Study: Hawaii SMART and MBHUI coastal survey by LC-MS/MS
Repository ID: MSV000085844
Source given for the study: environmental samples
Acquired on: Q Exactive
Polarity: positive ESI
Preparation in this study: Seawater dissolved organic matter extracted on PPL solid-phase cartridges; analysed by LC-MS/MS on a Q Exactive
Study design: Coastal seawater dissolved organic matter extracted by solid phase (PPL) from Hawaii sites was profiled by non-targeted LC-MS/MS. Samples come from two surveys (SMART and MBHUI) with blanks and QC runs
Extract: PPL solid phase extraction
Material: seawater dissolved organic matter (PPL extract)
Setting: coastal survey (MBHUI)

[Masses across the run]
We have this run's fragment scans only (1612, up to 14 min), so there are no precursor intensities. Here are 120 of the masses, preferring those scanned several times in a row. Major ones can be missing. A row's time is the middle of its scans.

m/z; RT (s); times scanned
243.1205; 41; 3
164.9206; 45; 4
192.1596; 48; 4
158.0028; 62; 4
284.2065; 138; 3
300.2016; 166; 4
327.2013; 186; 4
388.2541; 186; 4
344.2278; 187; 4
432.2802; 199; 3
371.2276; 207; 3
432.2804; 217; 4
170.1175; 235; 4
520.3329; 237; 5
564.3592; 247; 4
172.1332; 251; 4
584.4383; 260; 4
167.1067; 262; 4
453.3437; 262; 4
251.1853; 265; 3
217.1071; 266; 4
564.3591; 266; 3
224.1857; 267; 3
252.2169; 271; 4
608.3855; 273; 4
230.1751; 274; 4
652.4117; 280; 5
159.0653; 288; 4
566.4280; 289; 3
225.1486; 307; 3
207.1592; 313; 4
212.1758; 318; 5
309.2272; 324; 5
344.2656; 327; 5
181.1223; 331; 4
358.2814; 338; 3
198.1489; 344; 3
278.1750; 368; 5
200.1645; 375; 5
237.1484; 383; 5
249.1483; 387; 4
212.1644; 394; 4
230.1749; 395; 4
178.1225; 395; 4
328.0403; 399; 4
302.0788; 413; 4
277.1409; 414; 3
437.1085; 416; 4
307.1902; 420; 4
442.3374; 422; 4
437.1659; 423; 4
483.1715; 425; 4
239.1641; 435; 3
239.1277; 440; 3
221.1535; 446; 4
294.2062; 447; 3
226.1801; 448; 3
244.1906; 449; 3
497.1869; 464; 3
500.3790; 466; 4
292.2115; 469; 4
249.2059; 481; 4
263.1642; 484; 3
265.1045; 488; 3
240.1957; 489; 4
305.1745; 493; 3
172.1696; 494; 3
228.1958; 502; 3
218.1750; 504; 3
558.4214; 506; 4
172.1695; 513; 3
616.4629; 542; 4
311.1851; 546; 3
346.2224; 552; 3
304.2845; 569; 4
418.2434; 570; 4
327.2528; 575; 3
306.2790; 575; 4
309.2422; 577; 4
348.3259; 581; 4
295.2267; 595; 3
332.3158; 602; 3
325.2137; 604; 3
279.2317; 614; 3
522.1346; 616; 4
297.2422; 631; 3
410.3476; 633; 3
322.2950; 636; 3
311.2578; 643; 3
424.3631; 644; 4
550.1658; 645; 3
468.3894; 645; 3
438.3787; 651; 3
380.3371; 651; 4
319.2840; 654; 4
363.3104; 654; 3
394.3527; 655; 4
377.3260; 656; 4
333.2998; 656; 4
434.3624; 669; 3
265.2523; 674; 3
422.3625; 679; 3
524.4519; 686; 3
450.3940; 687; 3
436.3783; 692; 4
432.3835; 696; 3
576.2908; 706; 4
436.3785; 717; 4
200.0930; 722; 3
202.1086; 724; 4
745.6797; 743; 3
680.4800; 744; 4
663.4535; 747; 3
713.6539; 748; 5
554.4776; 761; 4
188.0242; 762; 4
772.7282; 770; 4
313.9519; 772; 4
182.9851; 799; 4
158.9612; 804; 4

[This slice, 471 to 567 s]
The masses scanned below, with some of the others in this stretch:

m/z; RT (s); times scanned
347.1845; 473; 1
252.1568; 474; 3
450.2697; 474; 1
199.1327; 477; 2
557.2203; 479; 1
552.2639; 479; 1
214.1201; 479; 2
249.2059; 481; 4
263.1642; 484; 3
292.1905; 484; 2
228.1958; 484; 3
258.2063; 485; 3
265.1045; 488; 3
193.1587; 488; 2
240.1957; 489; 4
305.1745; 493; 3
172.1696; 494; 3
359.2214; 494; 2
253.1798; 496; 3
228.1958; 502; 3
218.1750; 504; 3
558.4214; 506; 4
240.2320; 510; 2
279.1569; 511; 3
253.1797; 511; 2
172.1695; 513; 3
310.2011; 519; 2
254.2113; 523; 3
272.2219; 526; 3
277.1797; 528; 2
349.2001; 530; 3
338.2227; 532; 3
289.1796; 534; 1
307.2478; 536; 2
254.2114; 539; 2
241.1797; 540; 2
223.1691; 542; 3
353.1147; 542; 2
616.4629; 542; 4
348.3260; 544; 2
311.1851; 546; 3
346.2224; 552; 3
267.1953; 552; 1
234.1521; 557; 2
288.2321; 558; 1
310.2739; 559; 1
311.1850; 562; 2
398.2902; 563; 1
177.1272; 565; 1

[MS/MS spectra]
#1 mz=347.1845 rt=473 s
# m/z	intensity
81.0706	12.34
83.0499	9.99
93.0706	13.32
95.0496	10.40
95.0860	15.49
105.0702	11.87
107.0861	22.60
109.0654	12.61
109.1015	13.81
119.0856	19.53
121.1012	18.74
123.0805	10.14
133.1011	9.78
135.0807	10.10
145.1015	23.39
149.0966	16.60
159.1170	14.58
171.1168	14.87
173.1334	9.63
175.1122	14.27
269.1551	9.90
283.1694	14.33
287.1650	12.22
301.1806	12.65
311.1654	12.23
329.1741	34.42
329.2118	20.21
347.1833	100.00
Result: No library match. No formula scored well. Precursor loses H2O to 329.1741, 2 H2O to 311.1654, CH2O2 to 301.1806, CH2O2 + H2O to 283.1694. Small ions: 173.1334 C13H17+, 171.1168 C13H15+, 159.1170 C12H15+, 149.0966 C10H13O+, 145.1015 C11H13+, 135.0807 C9H11O+, 133.1011 C10H13+, 123.0805 C8H11O+, 119.0856 C9H11+, 109.1015 C8H13+, 109.0654 C7H9O+, 107.0861 C8H11+, 105.0702 C8H9+, 95.0860 C7H11+, 95.0496 C6H7O+, 93.0706 C7H9+, 83.0499 C5H7O+, 81.0706 C6H9+.

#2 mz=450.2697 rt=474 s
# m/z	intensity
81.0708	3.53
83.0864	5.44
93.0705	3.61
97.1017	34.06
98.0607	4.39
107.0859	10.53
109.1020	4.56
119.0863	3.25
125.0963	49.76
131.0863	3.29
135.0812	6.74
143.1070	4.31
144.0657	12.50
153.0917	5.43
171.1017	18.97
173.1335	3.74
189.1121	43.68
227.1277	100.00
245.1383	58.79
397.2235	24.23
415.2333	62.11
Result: Tentative composition C21H40NO9+.
Annotated peaks:
- 415.2333 C21H35O8+ loss of H2O + NH3
- 397.2235 C21H33O7+ loss of 2 H2O + NH3
- 245.1383 C12H21O5+
- 227.1277 C12H19O4+
- 189.1121 C9H17O4+
- 171.1017 C9H15O3+
- 153.0917 C9H13O2+
- 143.1070 C8H15O2+
- 135.0812 C9H11O+
- 125.0963 C8H13O+
- 109.1020 C8H13+
- 107.0859 C8H11+
- 97.1017 C7H13+
- 83.0864 C6H11+

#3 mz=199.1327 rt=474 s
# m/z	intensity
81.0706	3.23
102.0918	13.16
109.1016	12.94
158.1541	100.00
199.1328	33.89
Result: The ion is C11H19O3+. This scan alone may not settle the call. Much of the strong signal is not assigned to this ion.

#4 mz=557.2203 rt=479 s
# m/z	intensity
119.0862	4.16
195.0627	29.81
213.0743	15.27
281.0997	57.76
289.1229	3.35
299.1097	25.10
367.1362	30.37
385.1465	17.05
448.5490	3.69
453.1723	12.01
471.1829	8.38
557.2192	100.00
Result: [M+Na]+ of C24H38O13, probably CC(O)CC(=O)OC(C)CC(=O)OC(C)CC(=O)OC(C)CC(=O)OC(C)CC(=O)OC(C)CC(=O)O. Confidence 0.79.
Annotated peaks:
- 557.2192 C24H38NaO13+ precursor
- 367.1362 C16H24NaO8+
- 289.1229 C20H17O2+
- 281.0997 C12H18NaO6+
- 213.0743 C8H14NaO5+
- 195.0627 C8H12NaO4+
- 119.0862 C9H11+
Possible structures for C24H38O13 [M+Na]+ (probability):
- CC(O)CC(=O)OC(C)CC(=O)OC(C)CC(=O)OC(C)CC(=O)OC(C)CC(=O)OC(C)CC(=O)O 0.79
- not listed 0.21

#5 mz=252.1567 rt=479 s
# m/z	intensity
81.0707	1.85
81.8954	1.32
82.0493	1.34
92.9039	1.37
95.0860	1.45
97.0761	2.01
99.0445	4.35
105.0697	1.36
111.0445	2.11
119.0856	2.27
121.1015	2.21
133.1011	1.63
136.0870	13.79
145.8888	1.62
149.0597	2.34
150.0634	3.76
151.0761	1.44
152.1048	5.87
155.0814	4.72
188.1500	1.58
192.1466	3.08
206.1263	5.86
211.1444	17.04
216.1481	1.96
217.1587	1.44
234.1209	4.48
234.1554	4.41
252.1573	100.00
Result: Tentative composition C12H23NNaO3+.

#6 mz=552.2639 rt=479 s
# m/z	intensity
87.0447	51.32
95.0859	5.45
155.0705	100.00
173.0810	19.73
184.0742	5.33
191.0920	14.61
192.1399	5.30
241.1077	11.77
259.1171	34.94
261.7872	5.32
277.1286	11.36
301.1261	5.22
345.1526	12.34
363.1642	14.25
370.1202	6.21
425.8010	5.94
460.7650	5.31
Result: Comes out with scan 4, and the two masses fit one molecule, C24H38O13, as [M+Na]+ there and [M+NH4]+ here. [M+NH4]+ of C24H38O13, probably CC(O)CC(=O)OC(C)CC(=O)OC(C)CC(=O)OC(C)CC(=O)OC(C)CC(=O)OC(C)CC(=O)O. Confidence 0.75.
Annotated peaks:
- 277.1286 C12H21O7+
- 241.1077 C12H17O5+
- 192.1399 C12H18NO+
- 191.0920 C8H15O5+
- 173.0810 C8H13O4+
- 155.0705 C8H11O3+
- 95.0859 C7H11+
- 87.0447 C4H7O2+
Possible structures for C24H38O13 [M+NH4]+ (probability):
- CC(O)CC(=O)OC(C)CC(=O)OC(C)CC(=O)OC(C)CC(=O)OC(C)CC(=O)OC(C)CC(=O)O 0.75
- not listed 0.25

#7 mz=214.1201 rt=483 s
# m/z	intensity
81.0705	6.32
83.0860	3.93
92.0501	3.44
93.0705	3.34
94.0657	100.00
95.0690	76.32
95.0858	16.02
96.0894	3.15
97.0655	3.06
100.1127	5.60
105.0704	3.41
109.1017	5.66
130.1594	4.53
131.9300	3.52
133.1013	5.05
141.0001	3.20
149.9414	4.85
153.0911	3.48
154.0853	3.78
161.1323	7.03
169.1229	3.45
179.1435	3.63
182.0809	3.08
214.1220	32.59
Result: Tentative composition C12H17NNaO+. Confidence 0.53.
Annotated peaks:
- 214.1220 C12H17NNaO+ precursor
- 161.1323 C12H17+ loss of NNaO
- 133.1013 C10H13+ loss of C2H4NNaO
- 109.1017 C8H13+
- 100.1127 C6H14N+
- 95.0858 C7H11+
- 94.0657 C6H8N+
- 81.0705 C6H9+
Possible structures for C12H17NO [M+Na]+ (probability):
- N-phenylhexanamide, CCCCCC(=O)Nc1ccccc1 0.11
- not listed 0.89

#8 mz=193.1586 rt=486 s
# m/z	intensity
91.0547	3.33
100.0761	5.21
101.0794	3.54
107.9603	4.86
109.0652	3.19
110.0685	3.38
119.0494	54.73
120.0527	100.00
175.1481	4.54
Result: The ion is C13H21O+. This ion alone may not settle the call. Much of the strong signal is not assigned to this ion.

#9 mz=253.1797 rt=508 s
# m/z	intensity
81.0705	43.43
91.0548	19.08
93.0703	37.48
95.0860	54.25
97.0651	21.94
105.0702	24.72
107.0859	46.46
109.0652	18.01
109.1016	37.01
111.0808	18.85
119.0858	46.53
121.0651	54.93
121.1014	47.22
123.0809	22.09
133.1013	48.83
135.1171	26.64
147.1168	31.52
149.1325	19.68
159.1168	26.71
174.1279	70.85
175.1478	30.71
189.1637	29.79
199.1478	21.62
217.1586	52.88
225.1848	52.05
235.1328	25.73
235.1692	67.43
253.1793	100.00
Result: Likely formula C15H24O3 ([M+H]+, ion C15H25O3+). Confidence 0.96.
Annotated peaks:
- 253.1793 C15H25O3+ precursor
- 235.1692 C15H23O2+ loss of H2O
- 225.1848 C14H25O2+ loss of CO
- 217.1586 C15H21O+ loss of 2 H2O
- 199.1478 C15H19+ loss of 3 H2O
- 189.1637 C14H21+ loss of CH2O2 + H2O
- 175.1478 C13H19+ loss of C2H6O3
- 159.1168 C12H15+
- 149.1325 C11H17+
- 147.1168 C11H15+
- 135.1171 C10H15+
- 133.1013 C10H13+
- 123.0809 C8H11O+
- 121.0651 C8H9O+
- 119.0858 C9H11+
- 111.0808 C7H11O+
- 109.1016 C8H13+
- 109.0652 C7H9O+
- 107.0859 C8H11+
- 105.0702 C8H9+
- 97.0651 C6H9O+
- 95.0860 C7H11+
- 93.0703 C7H9+
- 91.0548 C7H7+
- 81.0705 C6H9+

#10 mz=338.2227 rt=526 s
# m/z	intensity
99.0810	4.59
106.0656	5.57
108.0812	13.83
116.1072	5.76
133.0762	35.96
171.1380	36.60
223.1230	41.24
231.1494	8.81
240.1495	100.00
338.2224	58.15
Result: Likely formula C21H27N3O ([M+H]+, ion C21H28N3O+). Confidence 0.97.
Annotated peaks:
- 338.2224 C21H28N3O+ precursor
- 240.1495 C15H18N3+ loss of C6H10O
- 231.1494 C14H19N2O+
- 223.1230 C15H15N2+
- 133.0762 C8H9N2+
- 116.1072 C6H14NO+
- 108.0812 C7H10N+
- 106.0656 C7H8N+
- 99.0810 C6H11O+
Possible structures for C21H27N3O [M+H]+ (probability):
- CCCCCC(=O)NC(=Nc1ccc(C)cc1)Nc1ccc(C)cc1 (in silico) 0.15
- not listed 0.85

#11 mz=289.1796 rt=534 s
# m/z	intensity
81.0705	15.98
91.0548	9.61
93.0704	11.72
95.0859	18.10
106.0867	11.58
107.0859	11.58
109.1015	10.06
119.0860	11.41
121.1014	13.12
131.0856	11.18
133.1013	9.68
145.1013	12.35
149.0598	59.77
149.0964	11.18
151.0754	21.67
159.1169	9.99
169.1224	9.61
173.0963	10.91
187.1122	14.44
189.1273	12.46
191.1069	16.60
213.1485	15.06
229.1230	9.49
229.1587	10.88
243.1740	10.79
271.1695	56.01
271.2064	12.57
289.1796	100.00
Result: The ion is C18H25O3+. Confidence 1.00.
Annotated peaks:
- 289.1796 C18H25O3+ precursor
- 271.1695 C18H23O2+ loss of H2O
- 229.1587 C16H21O+ loss of C2H4O2
- 229.1230 C15H17O2+ loss of C3H8O
- 213.1485 C12H21O3+ loss of C6H4
- 191.1069 C12H15O2+ loss of C6H10O
- 189.1273 C13H17O+
- 187.1122 C13H15O+
- 173.0963 C12H13O+
- 169.1224 C10H17O2+
- 159.1169 C12H15+
- 151.0754 C9H11O2+
- 149.0964 C10H13O+
- 149.0598 C9H9O2+
- 145.1013 C11H13+
- 133.1013 C10H13+
- 131.0856 C10H11+
- 119.0860 C9H11+
- 109.1015 C8H13+
- 107.0859 C8H11+
- 95.0859 C7H11+
- 93.0704 C7H9+
- 91.0548 C7H7+
- 81.0705 C6H9+

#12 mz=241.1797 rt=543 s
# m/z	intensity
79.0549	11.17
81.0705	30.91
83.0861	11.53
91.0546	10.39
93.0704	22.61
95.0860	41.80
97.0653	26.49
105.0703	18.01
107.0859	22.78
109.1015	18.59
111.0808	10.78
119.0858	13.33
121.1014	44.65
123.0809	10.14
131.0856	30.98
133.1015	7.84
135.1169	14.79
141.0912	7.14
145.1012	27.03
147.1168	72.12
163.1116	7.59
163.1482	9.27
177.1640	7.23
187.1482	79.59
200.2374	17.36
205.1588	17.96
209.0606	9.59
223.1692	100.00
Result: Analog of FA 18:2;O; mass difference -56.0626, -C4H8. So [M+H]+ of C14H24O3. Probably C4H8 fewer (shorter chain); the site is not known. The formula is firmer than the structure.
Annotated peaks:
- 223.1692 C14H23O2+ loss of H2O
- 205.1588 C14H21O+ loss of 2 H2O
- 187.1482 C14H19+ loss of 3 H2O
- 177.1640 C13H21+ loss of CH2O2 + H2O
- 163.1482 C12H19+ loss of C2H6O3
- 163.1116 C11H15O+
- 147.1168 C11H15+
- 145.1012 C11H13+
- 141.0912 C8H13O2+
- 135.1169 C10H15+
- 131.0856 C10H11+
- 123.0809 C8H11O+
- 119.0858 C9H11+
- 111.0808 C7H11O+
- 109.1015 C8H13+
- 107.0859 C8H11+
- 105.0703 C8H9+
- 97.0653 C6H9O+
- 95.0860 C7H11+
- 93.0704 C7H9+
- 91.0546 C7H7+
- 83.0861 C6H11+
- 81.0705 C6H9+
- 79.0549 C6H7+

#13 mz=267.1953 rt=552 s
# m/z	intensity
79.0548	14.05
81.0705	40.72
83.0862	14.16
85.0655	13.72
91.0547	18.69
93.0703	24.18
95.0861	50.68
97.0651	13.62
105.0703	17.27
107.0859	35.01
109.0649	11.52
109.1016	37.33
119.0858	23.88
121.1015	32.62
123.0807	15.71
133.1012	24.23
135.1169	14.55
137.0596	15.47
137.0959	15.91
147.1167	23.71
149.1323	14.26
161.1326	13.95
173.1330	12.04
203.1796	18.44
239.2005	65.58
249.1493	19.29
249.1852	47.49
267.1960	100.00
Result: The ion is C16H27O3+. Confidence 0.99.
Annotated peaks:
- 267.1960 C16H27O3+ precursor
- 249.1852 C16H25O2+ loss of H2O
- 239.2005 C15H27O2+ loss of CO
- 203.1796 C15H23+ loss of CH2O2 + H2O
- 173.1330 C13H17+
- 161.1326 C12H17+
- 149.1323 C11H17+
- 147.1167 C11H15+
- 137.0959 C9H13O+
- 137.0596 C8H9O2+
- 135.1169 C10H15+
- 133.1012 C10H13+
- 123.0807 C8H11O+
- 119.0858 C9H11+
- 109.1016 C8H13+
- 109.0649 C7H9O+
- 107.0859 C8H11+
- 105.0703 C8H9+
- 97.0651 C6H9O+
- 95.0861 C7H11+
- 93.0703 C7H9+
- 91.0547 C7H7+
- 85.0655 C5H9O+
- 83.0862 C6H11+
- 81.0705 C6H9+
- 79.0548 C6H7+

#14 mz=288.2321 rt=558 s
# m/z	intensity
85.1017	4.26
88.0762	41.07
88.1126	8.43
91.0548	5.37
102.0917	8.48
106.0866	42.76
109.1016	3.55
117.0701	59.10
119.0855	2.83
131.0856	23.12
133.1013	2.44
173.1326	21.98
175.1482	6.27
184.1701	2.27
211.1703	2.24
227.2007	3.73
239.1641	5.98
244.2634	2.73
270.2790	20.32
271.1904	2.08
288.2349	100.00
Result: The ion is C19H30NO+. Confidence 0.99.
Annotated peaks:
- 288.2349 C19H30NO+ precursor
- 175.1482 C13H19+
- 173.1326 C13H17+
- 133.1013 C10H13+
- 131.0856 C10H11+
- 119.0855 C9H11+
- 117.0701 C9H9+
- 109.1016 C8H13+
- 102.0917 C5H12NO+
- 91.0548 C7H7+
- 88.1126 C5H14N+
- 88.0762 C4H10NO+
- 85.1017 C6H13+

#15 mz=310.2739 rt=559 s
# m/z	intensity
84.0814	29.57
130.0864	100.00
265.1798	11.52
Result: The ion is C19H36NO2+. Confidence 0.99.
Annotated peaks:
- 130.0864 C6H12NO2+
- 84.0814 C5H10N+

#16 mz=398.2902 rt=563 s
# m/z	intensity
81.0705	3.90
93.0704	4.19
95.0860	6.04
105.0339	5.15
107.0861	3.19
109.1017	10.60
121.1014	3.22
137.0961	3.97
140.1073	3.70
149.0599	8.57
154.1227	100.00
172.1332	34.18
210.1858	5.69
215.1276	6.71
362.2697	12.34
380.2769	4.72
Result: Likely formula C22H39NO5 ([M+H]+, ion C22H40NO5+). Confidence 0.97.
Annotated peaks:
- 362.2697 C22H36NO3+ loss of 2 H2O
- 215.1276 C11H19O4+
- 210.1858 C13H24NO+
- 172.1332 C9H18NO2+
- 154.1227 C9H16NO+
- 149.0599 C9H9O2+
- 109.1017 C8H13+
- 105.0339 C7H5O+
- 95.0860 C7H11+
- 93.0704 C7H9+
Possible structures for C22H39NO5 [M+H]+ (probability):
- O=C(O)CCCCCCCCCCCC(=O)NCC1(CC(=O)O)CCCCC1 (in silico) 0.10
- not listed 0.90

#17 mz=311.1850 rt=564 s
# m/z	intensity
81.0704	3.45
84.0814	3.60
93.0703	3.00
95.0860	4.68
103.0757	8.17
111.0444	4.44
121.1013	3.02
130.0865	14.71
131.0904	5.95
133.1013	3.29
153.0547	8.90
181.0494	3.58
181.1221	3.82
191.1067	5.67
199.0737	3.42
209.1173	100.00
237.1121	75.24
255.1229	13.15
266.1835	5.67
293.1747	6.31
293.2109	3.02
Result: Tentative composition C17H27O5+. Confidence 0.83.
Annotated peaks:
- 293.1747 C17H25O4+ loss of H2O
- 255.1229 C13H19O5+ loss of C4H8
- 237.1121 C13H17O4+ loss of C4H10O
- 209.1173 C12H17O3+
- 191.1067 C12H15O2+
- 153.0547 C8H9O3+
- 111.0444 C6H7O2+
- 103.0757 C5H11O2+
- 95.0860 C7H11+

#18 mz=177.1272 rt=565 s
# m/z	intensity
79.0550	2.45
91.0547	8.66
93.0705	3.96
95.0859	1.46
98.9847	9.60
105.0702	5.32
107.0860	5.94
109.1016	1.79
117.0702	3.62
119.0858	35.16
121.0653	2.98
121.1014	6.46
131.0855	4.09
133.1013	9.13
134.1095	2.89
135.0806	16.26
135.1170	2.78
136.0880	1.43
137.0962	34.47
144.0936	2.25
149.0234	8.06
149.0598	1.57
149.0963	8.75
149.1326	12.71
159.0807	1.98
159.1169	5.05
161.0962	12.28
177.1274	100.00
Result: The ion is C12H17O+. Confidence 0.98.
Annotated peaks:
- 177.1274 C12H17O+ precursor
- 161.0962 C11H13O+ loss of CH4
- 159.1169 C12H15+ loss of H2O
- 149.1326 C11H17+ loss of CO
- 149.0963 C10H13O+ loss of C2H4
- 137.0962 C9H13O+ loss of C3H4
- 135.1170 C10H15+ loss of C2H2O
- 135.0806 C9H11O+ loss of C3H6
- 133.1013 C10H13+ loss of C2H4O
- 131.0855 C10H11+ loss of C2H6O
- 121.0653 C8H9O+ loss of C4H8
- 119.0858 C9H11+ loss of C3H6O
- 117.0702 C9H9+ loss of C3H8O
- 109.1016 C8H13+ loss of C4H4O
- 107.0860 C8H11+ loss of C4H6O
- 105.0702 C8H9+ loss of C4H8O
- 95.0859 C7H11+ loss of C5H6O
- 93.0705 C7H9+ loss of C5H8O
- 91.0547 C7H7+ loss of C5H10O
- 79.0550 C6H7+ loss of C6H10O

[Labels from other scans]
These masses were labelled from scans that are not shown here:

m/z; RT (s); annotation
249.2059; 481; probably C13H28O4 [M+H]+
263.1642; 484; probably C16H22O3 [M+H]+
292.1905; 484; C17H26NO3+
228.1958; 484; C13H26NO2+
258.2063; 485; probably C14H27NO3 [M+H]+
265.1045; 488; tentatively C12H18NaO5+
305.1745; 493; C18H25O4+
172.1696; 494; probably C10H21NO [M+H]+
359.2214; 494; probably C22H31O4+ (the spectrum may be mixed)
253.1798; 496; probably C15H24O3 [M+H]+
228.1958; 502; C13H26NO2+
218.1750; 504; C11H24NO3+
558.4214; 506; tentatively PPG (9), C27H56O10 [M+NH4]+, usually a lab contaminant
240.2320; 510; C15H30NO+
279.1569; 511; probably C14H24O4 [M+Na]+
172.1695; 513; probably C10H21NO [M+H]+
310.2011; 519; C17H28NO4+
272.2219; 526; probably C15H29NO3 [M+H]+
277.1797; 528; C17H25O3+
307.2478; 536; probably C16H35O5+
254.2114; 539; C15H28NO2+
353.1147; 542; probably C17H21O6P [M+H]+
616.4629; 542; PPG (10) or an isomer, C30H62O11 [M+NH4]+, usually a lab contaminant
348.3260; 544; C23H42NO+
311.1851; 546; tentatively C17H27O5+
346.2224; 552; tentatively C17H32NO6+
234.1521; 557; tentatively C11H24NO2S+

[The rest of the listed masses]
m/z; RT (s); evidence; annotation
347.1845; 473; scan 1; unlabelled
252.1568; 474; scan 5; tentatively C12H23NNaO3+
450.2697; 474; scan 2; tentatively C21H40NO9+
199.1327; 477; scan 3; probably C11H19O3+ (the spectrum may be mixed)
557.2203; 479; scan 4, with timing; probably [M+Na]+ of the molecule that gives 552.2639 (C24H38O13), usually a lab contaminant
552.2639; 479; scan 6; likely CC(O)CC(=O)OC(C)CC(=O)OC(C)CC(=O)OC(C)CC(=O)OC(C)CC(=O)OC(C)CC(=O)O, C24H38O13 [M+NH4]+, usually a lab contaminant
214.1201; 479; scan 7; tentatively C12H17NNaO+
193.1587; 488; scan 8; probably C13H21O+ (the spectrum may be mixed)
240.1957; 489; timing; probably [M+H-H2O]+ of the molecule that gives 258.2063 (C14H27NO3)
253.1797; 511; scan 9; probably C15H24O3 [M+H]+
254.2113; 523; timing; probably [M+H-H2O]+ of the molecule that gives 272.2219 (C15H29NO3)
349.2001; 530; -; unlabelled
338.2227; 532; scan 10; probably C21H27N3O [M+H]+
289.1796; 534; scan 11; C18H25O3+
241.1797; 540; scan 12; probably C14H24O3 [M+H]+
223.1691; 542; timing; probably [M+H-H2O]+ of the molecule that gives 241.1797 (C14H24O3)
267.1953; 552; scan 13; C16H27O3+
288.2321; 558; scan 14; C19H30NO+
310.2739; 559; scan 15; C19H36NO2+
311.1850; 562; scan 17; tentatively C17H27O5+
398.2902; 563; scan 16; probably C22H39NO5 [M+H]+
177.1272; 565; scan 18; C12H17O+

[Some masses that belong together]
- At 479 s, 2 masses probably come from one molecule, likely CC(O)CC(=O)OC(C)CC(=O)OC(C)CC(=O)OC(C)CC(=O)OC(C)CC(=O)OC(C)CC(=O)O (C24H38O13), usually a lab contaminant: 552.2639 [M+NH4]+ and 557.2203 [M+Na]+.
- At 485 s, 2 masses probably come from one molecule, C14H27NO3: 258.2063 [M+H]+ and 240.1957 [M+H-H2O]+.
- At 526 s, 2 masses probably come from one molecule, C15H29NO3: 272.2219 [M+H]+ and 254.2113 [M+H-H2O]+.
- At 540 s, 2 masses probably come from one molecule, C14H24O3: 241.1797 [M+H]+ and 223.1691 [M+H-H2O]+.